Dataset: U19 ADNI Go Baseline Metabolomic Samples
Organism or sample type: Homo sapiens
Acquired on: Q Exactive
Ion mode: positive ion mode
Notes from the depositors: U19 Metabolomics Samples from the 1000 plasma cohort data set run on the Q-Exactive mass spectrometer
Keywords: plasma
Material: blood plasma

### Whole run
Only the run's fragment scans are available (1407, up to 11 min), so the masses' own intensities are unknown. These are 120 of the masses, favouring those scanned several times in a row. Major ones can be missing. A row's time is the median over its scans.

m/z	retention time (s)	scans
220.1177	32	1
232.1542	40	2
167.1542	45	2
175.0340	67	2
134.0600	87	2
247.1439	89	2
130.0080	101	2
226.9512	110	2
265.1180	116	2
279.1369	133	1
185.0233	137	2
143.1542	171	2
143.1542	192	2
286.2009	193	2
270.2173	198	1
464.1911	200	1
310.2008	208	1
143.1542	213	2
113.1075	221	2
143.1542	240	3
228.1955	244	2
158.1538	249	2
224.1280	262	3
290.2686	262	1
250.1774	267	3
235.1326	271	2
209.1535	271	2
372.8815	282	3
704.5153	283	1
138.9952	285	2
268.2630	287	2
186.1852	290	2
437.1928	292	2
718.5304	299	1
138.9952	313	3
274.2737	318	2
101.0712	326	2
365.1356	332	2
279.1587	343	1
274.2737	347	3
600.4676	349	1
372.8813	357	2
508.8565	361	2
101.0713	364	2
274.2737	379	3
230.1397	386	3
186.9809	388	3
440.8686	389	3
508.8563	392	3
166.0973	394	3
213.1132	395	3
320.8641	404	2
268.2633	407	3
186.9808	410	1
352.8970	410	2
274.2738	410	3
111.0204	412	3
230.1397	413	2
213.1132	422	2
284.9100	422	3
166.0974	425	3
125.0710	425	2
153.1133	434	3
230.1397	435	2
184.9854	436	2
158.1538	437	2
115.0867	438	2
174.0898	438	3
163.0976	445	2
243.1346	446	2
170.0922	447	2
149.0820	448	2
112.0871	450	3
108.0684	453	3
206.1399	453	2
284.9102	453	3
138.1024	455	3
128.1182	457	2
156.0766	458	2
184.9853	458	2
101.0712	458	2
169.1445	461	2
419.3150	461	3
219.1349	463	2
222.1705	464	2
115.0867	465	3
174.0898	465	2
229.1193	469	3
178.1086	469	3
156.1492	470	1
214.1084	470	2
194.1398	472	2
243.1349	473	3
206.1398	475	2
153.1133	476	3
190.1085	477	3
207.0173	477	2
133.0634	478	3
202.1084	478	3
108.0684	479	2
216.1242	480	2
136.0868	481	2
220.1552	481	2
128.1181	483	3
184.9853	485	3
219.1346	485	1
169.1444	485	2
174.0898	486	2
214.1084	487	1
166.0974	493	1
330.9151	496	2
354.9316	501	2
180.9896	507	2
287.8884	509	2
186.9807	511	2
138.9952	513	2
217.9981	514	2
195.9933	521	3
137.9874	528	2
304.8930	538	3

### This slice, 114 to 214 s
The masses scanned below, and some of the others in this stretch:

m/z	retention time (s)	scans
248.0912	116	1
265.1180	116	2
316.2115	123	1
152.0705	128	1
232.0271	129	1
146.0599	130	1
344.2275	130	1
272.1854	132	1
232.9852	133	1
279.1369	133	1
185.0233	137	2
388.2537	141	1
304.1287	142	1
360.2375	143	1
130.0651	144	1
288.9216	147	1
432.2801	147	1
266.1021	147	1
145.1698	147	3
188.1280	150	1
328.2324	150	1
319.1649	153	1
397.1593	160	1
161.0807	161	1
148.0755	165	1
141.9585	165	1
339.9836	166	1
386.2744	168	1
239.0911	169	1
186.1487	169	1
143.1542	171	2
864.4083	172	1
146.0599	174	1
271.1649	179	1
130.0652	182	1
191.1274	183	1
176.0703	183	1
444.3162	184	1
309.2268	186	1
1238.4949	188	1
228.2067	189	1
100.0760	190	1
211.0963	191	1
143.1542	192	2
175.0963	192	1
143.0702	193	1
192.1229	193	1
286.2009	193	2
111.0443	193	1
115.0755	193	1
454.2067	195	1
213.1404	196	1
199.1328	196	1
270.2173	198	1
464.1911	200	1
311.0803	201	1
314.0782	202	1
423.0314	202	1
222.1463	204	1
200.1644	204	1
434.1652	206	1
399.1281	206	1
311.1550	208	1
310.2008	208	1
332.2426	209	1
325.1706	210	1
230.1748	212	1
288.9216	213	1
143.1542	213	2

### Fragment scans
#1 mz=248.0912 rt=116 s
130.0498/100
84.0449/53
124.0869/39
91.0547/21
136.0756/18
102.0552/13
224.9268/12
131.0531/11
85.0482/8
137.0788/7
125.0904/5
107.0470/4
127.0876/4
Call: The ion is C13H14NO4+. Confidence 0.97.
Annotated peaks:
  84.0449: C4H6NO+
  91.0547: C7H7+
  102.0552: C4H8NO2+
  130.0498: C5H8NO3+
  136.0756: C8H10NO+

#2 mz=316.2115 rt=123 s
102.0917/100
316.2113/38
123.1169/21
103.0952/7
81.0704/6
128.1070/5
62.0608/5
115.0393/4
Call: C16H30NO5+; most likely C16H29NO5 as [M+H]+. No structure assigned. Confidence 0.90.
Annotated peaks:
  62.0608: C2H8NO+
  81.0704: C6H9+
  102.0917: C5H12NO+
  123.1169: C9H15+
  128.1070: C7H14NO+
  316.2113: C16H30NO5+ precursor
Ranked candidates for C16H29NO5 [M+H]+:
  COC(=O)CCC(=O)OCCN1C(C)(C)CC(O)CC1(C)C: 0.11
  CC1(C)CC(OC(=O)CCCC(=O)O)CC(C)(C)N1CCO (in silico): 0.03
  COC(=O)CCC(=O)OC1CC(C)(C)N(CCO)C(C)(C)C1 (in silico): 0.03
  not listed: 0.83

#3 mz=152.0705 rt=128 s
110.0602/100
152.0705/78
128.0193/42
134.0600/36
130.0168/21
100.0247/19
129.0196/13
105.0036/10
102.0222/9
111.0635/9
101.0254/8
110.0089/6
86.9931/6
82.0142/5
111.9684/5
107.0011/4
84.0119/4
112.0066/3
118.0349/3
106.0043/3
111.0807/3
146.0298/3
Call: Acetaminophen, CC(=O)Nc1ccc(O)cc1; C8H9NO2, [M+H]+. No standard was run. Confidence 0.92.
Annotated peaks:
  110.0602: C6H8NO+
  134.0600: C8H8NO+
  152.0705: C8H10NO2+ precursor
Ranked candidates for C8H9NO2 [M+H]+:
  Acetaminophen, CC(=O)Nc1ccc(O)cc1: 0.92
  not listed: 0.08

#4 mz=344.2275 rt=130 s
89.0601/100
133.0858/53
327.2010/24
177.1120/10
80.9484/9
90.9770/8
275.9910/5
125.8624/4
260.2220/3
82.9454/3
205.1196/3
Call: heptaethylene glycol, OCCOCCOCCOCCOCCOCCOCCO; C14H30O8, [M+NH4]+. No standard was run. Confidence 0.94. Likely class: Organooxygen compounds.
Annotated peaks:
  89.0601: C4H9O2+ (*CCOCCO)
  133.0858: C6H13O3+ (*CCOCCOCCO)
  177.1120: C8H17O4+ (*CCOCCOCCOCCO)
  327.2010: C14H31O8+
Ranked candidates for C14H30O8 [M+NH4]+:
  heptaethylene glycol, OCCOCCOCCOCCOCCOCCOCCO: 0.94
  not listed: 0.06

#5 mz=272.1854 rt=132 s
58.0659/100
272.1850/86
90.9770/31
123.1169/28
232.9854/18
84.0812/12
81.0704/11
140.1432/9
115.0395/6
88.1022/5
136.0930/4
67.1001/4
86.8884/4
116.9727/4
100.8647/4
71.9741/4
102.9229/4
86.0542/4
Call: C14H26NO4+; most likely C14H25NO4 as [M+H]+. No structure assigned. Confidence 0.97.
Annotated peaks:
  58.0659: C3H8N+
  81.0704: C6H9+
  84.0812: C5H10N+
  115.0395: C5H7O3+
  123.1169: C9H15+
  140.1432: C9H18N+
  272.1850: C14H26NO4+ precursor
Ranked candidates for C14H25NO4 [M+H]+:
  CC1(C)CC(OC(=O)CCCC(=O)O)CC(C)(C)N1: 0.40
  COC(=O)CCC(=O)OC1CC(C)(C)NC(C)(C)C1: 0.32
  CC(CC(=O)OC1CC(C)(C)NC(C)(C)C1)C(=O)O: 0.08
  not listed: 0.20

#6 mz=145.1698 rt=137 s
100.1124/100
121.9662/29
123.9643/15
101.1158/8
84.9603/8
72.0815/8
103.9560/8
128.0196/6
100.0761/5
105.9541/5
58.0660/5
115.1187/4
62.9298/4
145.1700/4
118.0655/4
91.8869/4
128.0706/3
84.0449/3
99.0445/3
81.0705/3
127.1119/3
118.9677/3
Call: C8H21N2+; most likely C8H20N2 as [M+H]+. No structure assigned. Confidence 0.91.
Annotated peaks:
  58.0660: C3H8N+
  72.0815: C4H10N+
  100.1124: C6H14N+
  145.1700: C8H21N2+ precursor
Ranked candidates for C8H20N2 [M+H]+:
  N,N'-diethylbutane-1,4-diamine, CCNCCCCNCC: 0.27
  not listed: 0.73

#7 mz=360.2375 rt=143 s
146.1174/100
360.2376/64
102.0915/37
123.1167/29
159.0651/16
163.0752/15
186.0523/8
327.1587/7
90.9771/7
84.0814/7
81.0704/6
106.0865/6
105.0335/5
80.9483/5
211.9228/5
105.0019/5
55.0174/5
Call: C18H34NO6+; most likely C18H33NO6 as [M+H]+. No structure assigned. Confidence 0.95.
Annotated peaks:
  55.0174: C3H3O+
  81.0704: C6H9+
  84.0814: C5H10N+
  102.0915: C5H12NO+
  105.0335: C7H5O+
  106.0865: C4H12NO2+
  123.1167: C9H15+
  146.1174: C7H16NO2+
  159.0651: C7H11O4+
  163.0752: C10H11O2+
  360.2376: C18H34NO6+ precursor
Ranked candidates for C18H33NO6 [M+H]+:
  COC(=O)CCC(=O)OC1CC(C)(C)N(OCC(C)(C)O)C(C)(C)C1: 0.04
  CC(C)(O)CON1C(C)(C)CC(OC(=O)CCCC(=O)O)CC1(C)C: 0.03
  CC1(C)CC(O)CC(C)(C)N1CCOCCOC(=O)CCCC(=O)O (in silico): 0.03
  not listed: 0.90

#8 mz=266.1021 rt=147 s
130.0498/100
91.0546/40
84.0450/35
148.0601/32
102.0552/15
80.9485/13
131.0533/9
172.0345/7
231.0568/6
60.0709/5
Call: N-Phenylacetylglutamic acid, C13H15NO5, [M+H]+, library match (level 2). SMILES OC(=O)C(CCC(=O)O)NC(=O)Cc1ccccc1.
Annotated peaks:
  84.0450: C4H6NO+
  91.0546: C7H7+ benzyl/tropylium
  102.0552: C4H8NO2+
  130.0498: C5H8NO3+
  148.0601: C5H10NO4+ (*NC(CCC(=O)O)C(=O)O)

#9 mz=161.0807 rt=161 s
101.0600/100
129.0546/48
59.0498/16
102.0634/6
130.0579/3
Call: C7H13O4+; most likely C7H12O4 as [M+H]+. No structure assigned. Confidence 1.00.
Annotated peaks:
  59.0498: C3H7O+
  101.0600: C5H9O2+
  129.0546: C6H9O3+
Ranked candidates for C7H12O4 [M+H]+:
  Dimethyl glutarate, COC(=O)CCCC(=O)OC: 0.37
  Methyl hexanedioate, COC(=O)CCCCC(=O)O: 0.04
  dimethyl 2-methylbutanedioate, COC(=O)CC(C)C(=O)OC: 0.03
  not listed: 0.56

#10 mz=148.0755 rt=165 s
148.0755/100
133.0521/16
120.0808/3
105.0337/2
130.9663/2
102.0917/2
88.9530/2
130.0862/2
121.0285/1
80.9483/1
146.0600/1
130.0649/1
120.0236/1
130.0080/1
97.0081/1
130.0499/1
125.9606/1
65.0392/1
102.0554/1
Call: The ion is C9H10NO+. Confidence 0.99.
Annotated peaks:
  65.0392: C5H5+
  105.0337: C7H5O+
  120.0808: C8H10N+
  130.0649: C9H8N+
  133.0521: C8H7NO+•
  148.0755: C9H10NO+ precursor

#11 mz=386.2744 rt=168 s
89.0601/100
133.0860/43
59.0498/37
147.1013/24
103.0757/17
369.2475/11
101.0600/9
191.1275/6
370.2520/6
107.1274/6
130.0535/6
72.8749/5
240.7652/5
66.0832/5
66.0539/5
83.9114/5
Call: C17H40NO8+; most likely C17H36O8 as [M+NH4]+. No structure assigned. Confidence 0.97. Likely class: Organooxygen compounds.
Annotated peaks:
  59.0498: C3H7O+
  89.0601: C4H9O2+
  101.0600: C5H9O2+
  103.0757: C5H11O2+
  133.0860: C6H13O3+
  147.1013: C7H15O3+
  191.1275: C9H19O4+
  369.2475: C17H37O8+

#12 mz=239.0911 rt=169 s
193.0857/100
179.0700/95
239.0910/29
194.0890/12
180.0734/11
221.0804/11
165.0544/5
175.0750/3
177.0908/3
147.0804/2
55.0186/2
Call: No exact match. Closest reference: 3-hydroxy-4,6-nonadienoic acid, CCC=CC=CC(O)CC(=O)O ([M+H-H2O]+ 153.0910), shifted by +86.0004 (+C3H2O3). Ion formula C12H15O5+. Treat the relationship as a lead only.
Annotated peaks:
  55.0186: C3H3O+
  165.0544: C9H9O3+
  179.0700: C10H11O3+
  193.0857: C11H13O3+
  221.0804: C12H13O4+
  239.0910: C12H15O5+ precursor

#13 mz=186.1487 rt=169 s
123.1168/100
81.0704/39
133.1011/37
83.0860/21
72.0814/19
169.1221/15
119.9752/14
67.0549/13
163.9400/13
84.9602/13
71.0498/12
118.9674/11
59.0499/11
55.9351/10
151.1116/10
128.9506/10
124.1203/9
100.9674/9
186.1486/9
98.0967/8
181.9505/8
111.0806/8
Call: C10H20NO2+; most likely C10H16O2 as [M+NH4]+. No structure assigned. Confidence 0.96.
Annotated peaks:
  59.0499: C3H7O+
  67.0549: C5H7+
  71.0498: C4H7O+
  81.0704: C6H9+
  83.0860: C6H11+
  111.0806: C7H11O+
  123.1168: C9H15+
  133.1011: C10H13+
  151.1116: C10H15O+
  169.1221: C10H17O2+
  186.1486: C10H20NO2+ precursor
Ranked candidates for C10H16O2 [M+NH4]+:
  3,6-dimethyl-octahydro-1-benzofuran-2-one, CC1CCC2C(C1)OC(=O)C2C: 0.11
  CC1COC(=O)C2C(C)CCC12: 0.07
  Iridodial, CC(C=O)C1CCC(C)C1C=O: 0.06
  not listed: 0.76

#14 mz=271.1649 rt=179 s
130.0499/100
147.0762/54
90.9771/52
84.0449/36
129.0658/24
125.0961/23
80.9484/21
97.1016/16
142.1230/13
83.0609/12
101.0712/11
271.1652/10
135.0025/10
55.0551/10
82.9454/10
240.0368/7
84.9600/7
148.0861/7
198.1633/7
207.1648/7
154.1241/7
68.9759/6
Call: The ion is C13H23N2O4+. Confidence 1.00. Likely class: Carboxylic acids and derivatives.
Annotated peaks:
  55.0551: C4H7+
  83.0609: C4H7N2+
  84.0449: C4H6NO+
  97.1016: C7H13+
  101.0712: C4H9N2O+
  125.0961: C8H13O+
  129.0658: C5H9N2O2+
  130.0499: C5H8NO3+
  142.1230: C8H16NO+
  147.0762: C5H11N2O3+
  271.1652: C13H23N2O4+ precursor

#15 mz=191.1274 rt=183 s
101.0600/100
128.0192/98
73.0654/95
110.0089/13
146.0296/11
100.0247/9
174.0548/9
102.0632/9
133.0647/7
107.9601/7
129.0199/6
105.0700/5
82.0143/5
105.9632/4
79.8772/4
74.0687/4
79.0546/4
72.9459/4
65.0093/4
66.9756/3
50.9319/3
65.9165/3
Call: C9H19O4+; most likely C9H18O4 as [M+H]+. No structure assigned. Confidence 0.96.
Annotated peaks:
  73.0654: C4H9O+
  101.0600: C5H9O2+
  105.0700: C8H9+
Ranked candidates for C9H18O4 [M+H]+:
  1-(1-methoxypropan-2-yloxy)propan-2-yl acetate, COCC(C)OCC(C)OC(C)=O: 0.35
  not listed: 0.65

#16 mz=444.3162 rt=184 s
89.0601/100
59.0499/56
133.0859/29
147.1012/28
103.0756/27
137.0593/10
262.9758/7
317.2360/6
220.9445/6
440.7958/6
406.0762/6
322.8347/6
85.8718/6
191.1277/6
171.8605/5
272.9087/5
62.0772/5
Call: C20H46NO9+; most likely C20H42O9 as [M+NH4]+. No structure assigned. Confidence 0.96.
Annotated peaks:
  59.0499: C3H7O+
  89.0601: C4H9O2+
  103.0756: C5H11O2+
  133.0859: C6H13O3+
  137.0593: C8H9O2+
  147.1012: C7H15O3+
  191.1277: C9H19O4+

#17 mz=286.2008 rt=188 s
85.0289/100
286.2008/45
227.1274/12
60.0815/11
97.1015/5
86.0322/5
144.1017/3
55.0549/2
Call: The ion is C15H28NO4+. Confidence 1.00.
Annotated peaks:
  60.0815: C3H10N+
  85.0289: C4H5O2+
  97.1015: C7H13+
  227.1274: C12H19O4+
  286.2008: C15H28NO4+ precursor

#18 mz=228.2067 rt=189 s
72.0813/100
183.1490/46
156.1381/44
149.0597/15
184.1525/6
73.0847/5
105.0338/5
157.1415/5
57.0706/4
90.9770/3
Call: The ion is C12H26N3O+. Confidence 0.92.
Annotated peaks:
  72.0813: C4H10N+
  105.0338: C7H5O+
  156.1381: C9H18NO+
  183.1490: C10H19N2O+

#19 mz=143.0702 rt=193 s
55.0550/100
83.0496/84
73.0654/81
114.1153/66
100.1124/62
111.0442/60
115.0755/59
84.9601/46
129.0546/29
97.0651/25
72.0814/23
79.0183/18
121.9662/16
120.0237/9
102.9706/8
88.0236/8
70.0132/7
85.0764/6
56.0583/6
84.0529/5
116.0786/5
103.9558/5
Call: The ion is C7H11O3+. Possibly formed in the source. Confidence 0.99.
Annotated peaks:
  55.0550: C4H7+
  73.0654: C4H9O+
  79.0183: C5H3O+
  83.0496: C5H7O+
  97.0651: C6H9O+
  111.0442: C6H7O2+
  115.0755: C6H11O2+
  129.0546: C6H9O3+

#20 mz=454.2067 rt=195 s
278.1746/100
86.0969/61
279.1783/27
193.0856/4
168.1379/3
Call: C22H32NO9+; most likely C22H31NO9 as [M+H]+. No structure assigned. Confidence 0.98.
Annotated peaks:
  86.0969: C5H12N+
  278.1746: C16H24NO3+
Ranked candidates for C22H31NO9 [M+H]+:
  O=C(O)C1OC(Oc2cc(CCCCC(=O)N3CCCCC3)ccc2O)C(O)C(O)C1O (in silico): 0.12
  O=C(O)C1OC(Oc2ccc(CCCCC(=O)N3CCCCC3)cc2O)C(O)C(O)C1O (in silico): 0.10
  not listed: 0.78

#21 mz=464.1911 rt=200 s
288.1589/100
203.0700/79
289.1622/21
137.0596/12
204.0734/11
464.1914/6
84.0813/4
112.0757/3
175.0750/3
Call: C23H30NO9+; most likely C23H29NO9 as [M+H]+. No structure assigned. Confidence 0.98.
Annotated peaks:
  137.0596: C8H9O2+
  203.0700: C12H11O3+
  288.1589: C17H22NO3+
  464.1914: C23H30NO9+ precursor
Ranked candidates for C23H29NO9 [M+H]+:
  COc1cc(C=CC=CC(=O)N2CCCCC2)ccc1OC1OC(C(=O)O)C(O)C(O)C1O (in silico): 0.21
  COc1ccc(C=CC=CC(=O)N2CCCCC2)cc1OC1OC(C(=O)O)C(O)C(O)C1O (in silico): 0.03
  not listed: 0.76

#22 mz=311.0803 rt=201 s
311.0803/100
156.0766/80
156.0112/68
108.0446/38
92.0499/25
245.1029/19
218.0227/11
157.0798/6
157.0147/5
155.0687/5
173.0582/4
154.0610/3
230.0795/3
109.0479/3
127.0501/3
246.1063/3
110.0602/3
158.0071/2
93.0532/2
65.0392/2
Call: Level 2: Sulfadimethoxine | C12H14N4O4S | [M+H]+ | COc1cc(NS(=O)(=O)c2ccc(N)cc2)nc(OC)n1 Alternative with the same formula: Sulfadoxine (COc1ncnc(NS(=O)(=O)c2ccc(N)cc2)c1OC).
Annotated peaks:
  65.0392: C5H5+
  92.0499: C6H6N+
  108.0446: C6H6NO+
  110.0602: C6H8NO+
  127.0501: C5H7N2O2+
  154.0610: C6H8N3O2+
  156.0112: C6H6NO2S+
  156.0766: C6H10N3O2+
  218.0227: C6H8N3O4S+
  245.1029: C12H13N4O2+
  311.0803: C12H15N4O4S+ precursor

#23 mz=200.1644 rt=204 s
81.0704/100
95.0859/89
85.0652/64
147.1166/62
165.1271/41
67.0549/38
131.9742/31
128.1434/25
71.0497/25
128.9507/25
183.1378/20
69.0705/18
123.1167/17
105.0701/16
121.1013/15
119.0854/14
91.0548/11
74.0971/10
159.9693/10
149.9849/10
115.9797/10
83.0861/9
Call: The ion is C11H22NO2+. Confidence 0.96.
Annotated peaks:
  67.0549: C5H7+
  69.0705: C5H9+
  71.0497: C4H7O+
  81.0704: C6H9+
  83.0861: C6H11+
  85.0652: C5H9O+
  91.0548: C7H7+
  95.0859: C7H11+
  105.0701: C8H9+
  119.0854: C9H11+
  121.1013: C9H13+
  123.1167: C9H15+
  147.1166: C11H15+
  165.1271: C11H17O+
  183.1378: C11H19O2+

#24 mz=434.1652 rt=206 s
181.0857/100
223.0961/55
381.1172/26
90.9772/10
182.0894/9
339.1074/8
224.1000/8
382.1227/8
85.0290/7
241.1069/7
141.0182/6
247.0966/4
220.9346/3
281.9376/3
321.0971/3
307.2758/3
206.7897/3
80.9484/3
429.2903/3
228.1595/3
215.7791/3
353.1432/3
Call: C18H28NO11+; most likely C18H24O11 as [M+NH4]+. No structure assigned. Confidence 0.98.
Annotated peaks:
  85.0290: C4H5O2+
  141.0182: C6H5O4+
  181.0857: C10H13O3+
  223.0961: C12H15O4+
  241.1069: C12H17O5+
  339.1074: C16H19O8+
  381.1172: C18H21O9+

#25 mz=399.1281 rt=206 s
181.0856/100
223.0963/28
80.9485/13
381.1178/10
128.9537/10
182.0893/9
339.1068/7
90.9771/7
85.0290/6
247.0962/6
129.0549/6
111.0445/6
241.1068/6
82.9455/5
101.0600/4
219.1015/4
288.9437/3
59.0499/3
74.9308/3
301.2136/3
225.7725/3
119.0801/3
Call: The ion is C18H23O10+. Confidence 0.97.
Annotated peaks:
  85.0290: C4H5O2+
  101.0600: C5H9O2+
  111.0445: C6H7O2+
  129.0549: C6H9O3+
  181.0856: C10H13O3+
  223.0963: C12H15O4+
  241.1068: C12H17O5+
  247.0962: C14H15O4+
  339.1068: C16H19O8+
  381.1178: C18H21O9+

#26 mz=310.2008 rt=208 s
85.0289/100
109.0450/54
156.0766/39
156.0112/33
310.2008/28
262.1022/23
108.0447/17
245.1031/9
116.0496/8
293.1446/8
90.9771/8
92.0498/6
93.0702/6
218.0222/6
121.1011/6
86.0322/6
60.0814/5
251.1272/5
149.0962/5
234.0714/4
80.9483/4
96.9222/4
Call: CAR 10:3, C17H27NO4, [M+H]+; acylcarnitine by its class-specific fragments.
Annotated peaks:
  60.0814: C3H10N+
  85.0289: C4H5O2+
  92.0498: C6H6N+
  93.0702: C7H9+
  108.0447: C6H6NO+
  116.0496: C8H6N+
  121.1011: C9H13+
  149.0962: C10H13O+
  251.1272: C14H19O4+
  310.2008: C17H28NO4+ precursor

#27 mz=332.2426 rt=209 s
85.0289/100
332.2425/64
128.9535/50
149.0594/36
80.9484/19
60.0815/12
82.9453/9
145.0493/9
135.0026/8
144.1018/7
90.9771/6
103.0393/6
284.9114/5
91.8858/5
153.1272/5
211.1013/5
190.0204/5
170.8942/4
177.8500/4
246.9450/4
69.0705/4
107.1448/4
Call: acylcarnitine; CAR 10:0;O; C17H33NO5; [M+H]+. Only the carbons, unsaturation and extra oxygens of the chain are known.
Annotated peaks:
  60.0815: C3H10N+
  69.0705: C5H9+
  85.0289: C4H5O2+
  103.0393: C4H7O3+
  144.1018: C7H14NO2+
  145.0493: C6H9O4+
  149.0594: C9H9O2+
  153.1272: C10H17O+
  332.2425: C17H34NO5+ precursor

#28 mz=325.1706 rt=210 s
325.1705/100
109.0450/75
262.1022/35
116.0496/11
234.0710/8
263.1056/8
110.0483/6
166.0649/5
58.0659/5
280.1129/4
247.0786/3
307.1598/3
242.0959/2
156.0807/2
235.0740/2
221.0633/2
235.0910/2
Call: Citalopram, C20H21FN2O, [M+H]+, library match (level 2). SMILES CN(C)CCCC1(c2ccc(F)cc2)OCc2cc(C#N)ccc21.
Annotated peaks:
  58.0659: C3H8N+ dimethyliminium
  109.0450: C7H6F+ fluorobenzyl
  116.0496: C8H6N+
  156.0807: C11H10N+
  166.0649: C12H8N+
  235.0910: C17H12F+
  262.1022: C18H13FN+
  280.1129: C18H15FNO+
  307.1598: C20H20FN2+
  325.1705: C20H22FN2O+ precursor

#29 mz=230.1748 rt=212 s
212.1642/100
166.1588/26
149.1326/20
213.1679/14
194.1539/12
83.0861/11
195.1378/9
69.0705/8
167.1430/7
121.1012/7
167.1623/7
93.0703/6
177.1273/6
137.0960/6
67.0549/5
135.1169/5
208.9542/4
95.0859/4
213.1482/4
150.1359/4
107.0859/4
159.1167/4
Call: C12H24NO3+; most likely C12H23NO3 as [M+H]+. No structure assigned. Confidence 0.95. Likely class: Fatty Acyls.
Annotated peaks:
  67.0549: C5H7+
  69.0705: C5H9+
  83.0861: C6H11+
  93.0703: C7H9+
  95.0859: C7H11+
  107.0859: C8H11+
  121.1012: C9H13+
  135.1169: C10H15+
  137.0960: C9H13O+
  149.1326: C11H17+
  166.1588: C11H20N+
  167.1430: C11H19O+
  177.1273: C12H17O+
  194.1539: C12H20NO+
  195.1378: C12H19O2+
  212.1642: C12H22NO2+
  213.1482: C12H21O3+
Ranked candidates for C12H23NO3 [M+H]+:
  12-amino-12-oxododecanoic acid, NC(=O)CCCCCCCCCCC(=O)O (in silico): 0.21
  not listed: 0.79

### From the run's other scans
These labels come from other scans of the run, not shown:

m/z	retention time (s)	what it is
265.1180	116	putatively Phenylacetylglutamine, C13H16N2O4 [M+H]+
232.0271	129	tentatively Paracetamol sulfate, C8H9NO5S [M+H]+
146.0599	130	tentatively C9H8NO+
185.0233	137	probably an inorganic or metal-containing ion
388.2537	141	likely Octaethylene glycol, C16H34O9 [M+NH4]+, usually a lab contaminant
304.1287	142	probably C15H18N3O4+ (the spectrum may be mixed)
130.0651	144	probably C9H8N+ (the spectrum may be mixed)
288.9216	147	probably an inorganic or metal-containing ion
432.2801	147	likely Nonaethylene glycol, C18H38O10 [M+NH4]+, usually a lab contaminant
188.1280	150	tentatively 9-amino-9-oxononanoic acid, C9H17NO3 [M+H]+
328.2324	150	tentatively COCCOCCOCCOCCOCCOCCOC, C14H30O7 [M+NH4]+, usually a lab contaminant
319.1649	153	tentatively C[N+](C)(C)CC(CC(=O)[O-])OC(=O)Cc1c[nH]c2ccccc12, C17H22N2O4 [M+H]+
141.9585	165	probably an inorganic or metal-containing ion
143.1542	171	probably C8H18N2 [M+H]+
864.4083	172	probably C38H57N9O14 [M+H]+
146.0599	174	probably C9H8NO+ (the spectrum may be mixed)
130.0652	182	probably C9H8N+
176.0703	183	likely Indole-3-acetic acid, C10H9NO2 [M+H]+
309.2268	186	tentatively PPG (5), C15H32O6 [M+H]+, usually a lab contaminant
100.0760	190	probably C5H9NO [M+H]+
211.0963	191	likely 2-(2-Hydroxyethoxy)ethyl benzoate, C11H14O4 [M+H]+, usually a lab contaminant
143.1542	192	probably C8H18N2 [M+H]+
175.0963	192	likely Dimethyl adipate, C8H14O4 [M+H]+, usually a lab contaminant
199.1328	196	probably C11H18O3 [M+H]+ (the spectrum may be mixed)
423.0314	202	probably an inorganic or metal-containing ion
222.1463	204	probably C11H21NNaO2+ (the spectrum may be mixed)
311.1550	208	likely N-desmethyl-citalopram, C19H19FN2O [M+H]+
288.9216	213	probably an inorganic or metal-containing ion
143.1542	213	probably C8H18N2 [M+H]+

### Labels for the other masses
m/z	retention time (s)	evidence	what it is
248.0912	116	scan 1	C13H14NO4+
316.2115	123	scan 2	probably C16H29NO5 [M+H]+
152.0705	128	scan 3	Acetaminophen, C8H9NO2 [M+H]+
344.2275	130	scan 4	heptaethylene glycol, C14H30O8 [M+NH4]+, usually a lab contaminant
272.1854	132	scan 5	probably C14H25NO4 [M+H]+
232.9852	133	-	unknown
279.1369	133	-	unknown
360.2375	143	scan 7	probably C18H33NO6 [M+H]+
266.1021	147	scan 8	putatively N-Phenylacetylglutamic acid, C13H15NO5 [M+H]+
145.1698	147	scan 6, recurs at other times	probably C8H20N2 [M+H]+ (perhaps background, or a peak's tail)
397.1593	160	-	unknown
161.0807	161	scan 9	probably C7H12O4 [M+H]+
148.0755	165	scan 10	C9H10NO+
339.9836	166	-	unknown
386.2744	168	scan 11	probably C17H36O8 [M+NH4]+
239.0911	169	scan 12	C12H15O5+
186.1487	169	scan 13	probably C10H16O2 [M+NH4]+
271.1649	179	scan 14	C13H23N2O4+
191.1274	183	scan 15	probably C9H18O4 [M+H]+
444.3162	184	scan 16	probably C20H42O9 [M+NH4]+
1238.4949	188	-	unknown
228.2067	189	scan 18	C12H26N3O+
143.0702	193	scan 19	C7H11O3+
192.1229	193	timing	probably [M+NH4]+ of the molecule that gives 175.0963 (likely Dimethyl adipate), usually a lab contaminant
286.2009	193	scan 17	C15H28NO4+
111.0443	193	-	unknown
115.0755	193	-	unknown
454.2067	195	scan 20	probably C22H31NO9 [M+H]+
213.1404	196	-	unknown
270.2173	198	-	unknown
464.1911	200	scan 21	probably C23H29NO9 [M+H]+
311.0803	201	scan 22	putatively Sulfadimethoxine or an isomer, C12H14N4O4S [M+H]+, often an added standard
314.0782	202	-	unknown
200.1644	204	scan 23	C11H22NO2+
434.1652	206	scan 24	probably C18H24O11 [M+NH4]+
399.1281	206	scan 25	C18H23O10+
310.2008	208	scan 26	CAR 10:3, C17H27NO4 [M+H]+
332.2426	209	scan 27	CAR 10:0;O, C17H33NO5 [M+H]+
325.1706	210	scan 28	putatively Citalopram, C20H21FN2O [M+H]+
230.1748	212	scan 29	probably C12H23NO3 [M+H]+

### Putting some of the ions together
- At 192 s, 2 masses probably come from one molecule, likely Dimethyl adipate (C8H14O4), usually a lab contaminant: 175.0963 [M+H]+ and 192.1229 [M+NH4]+.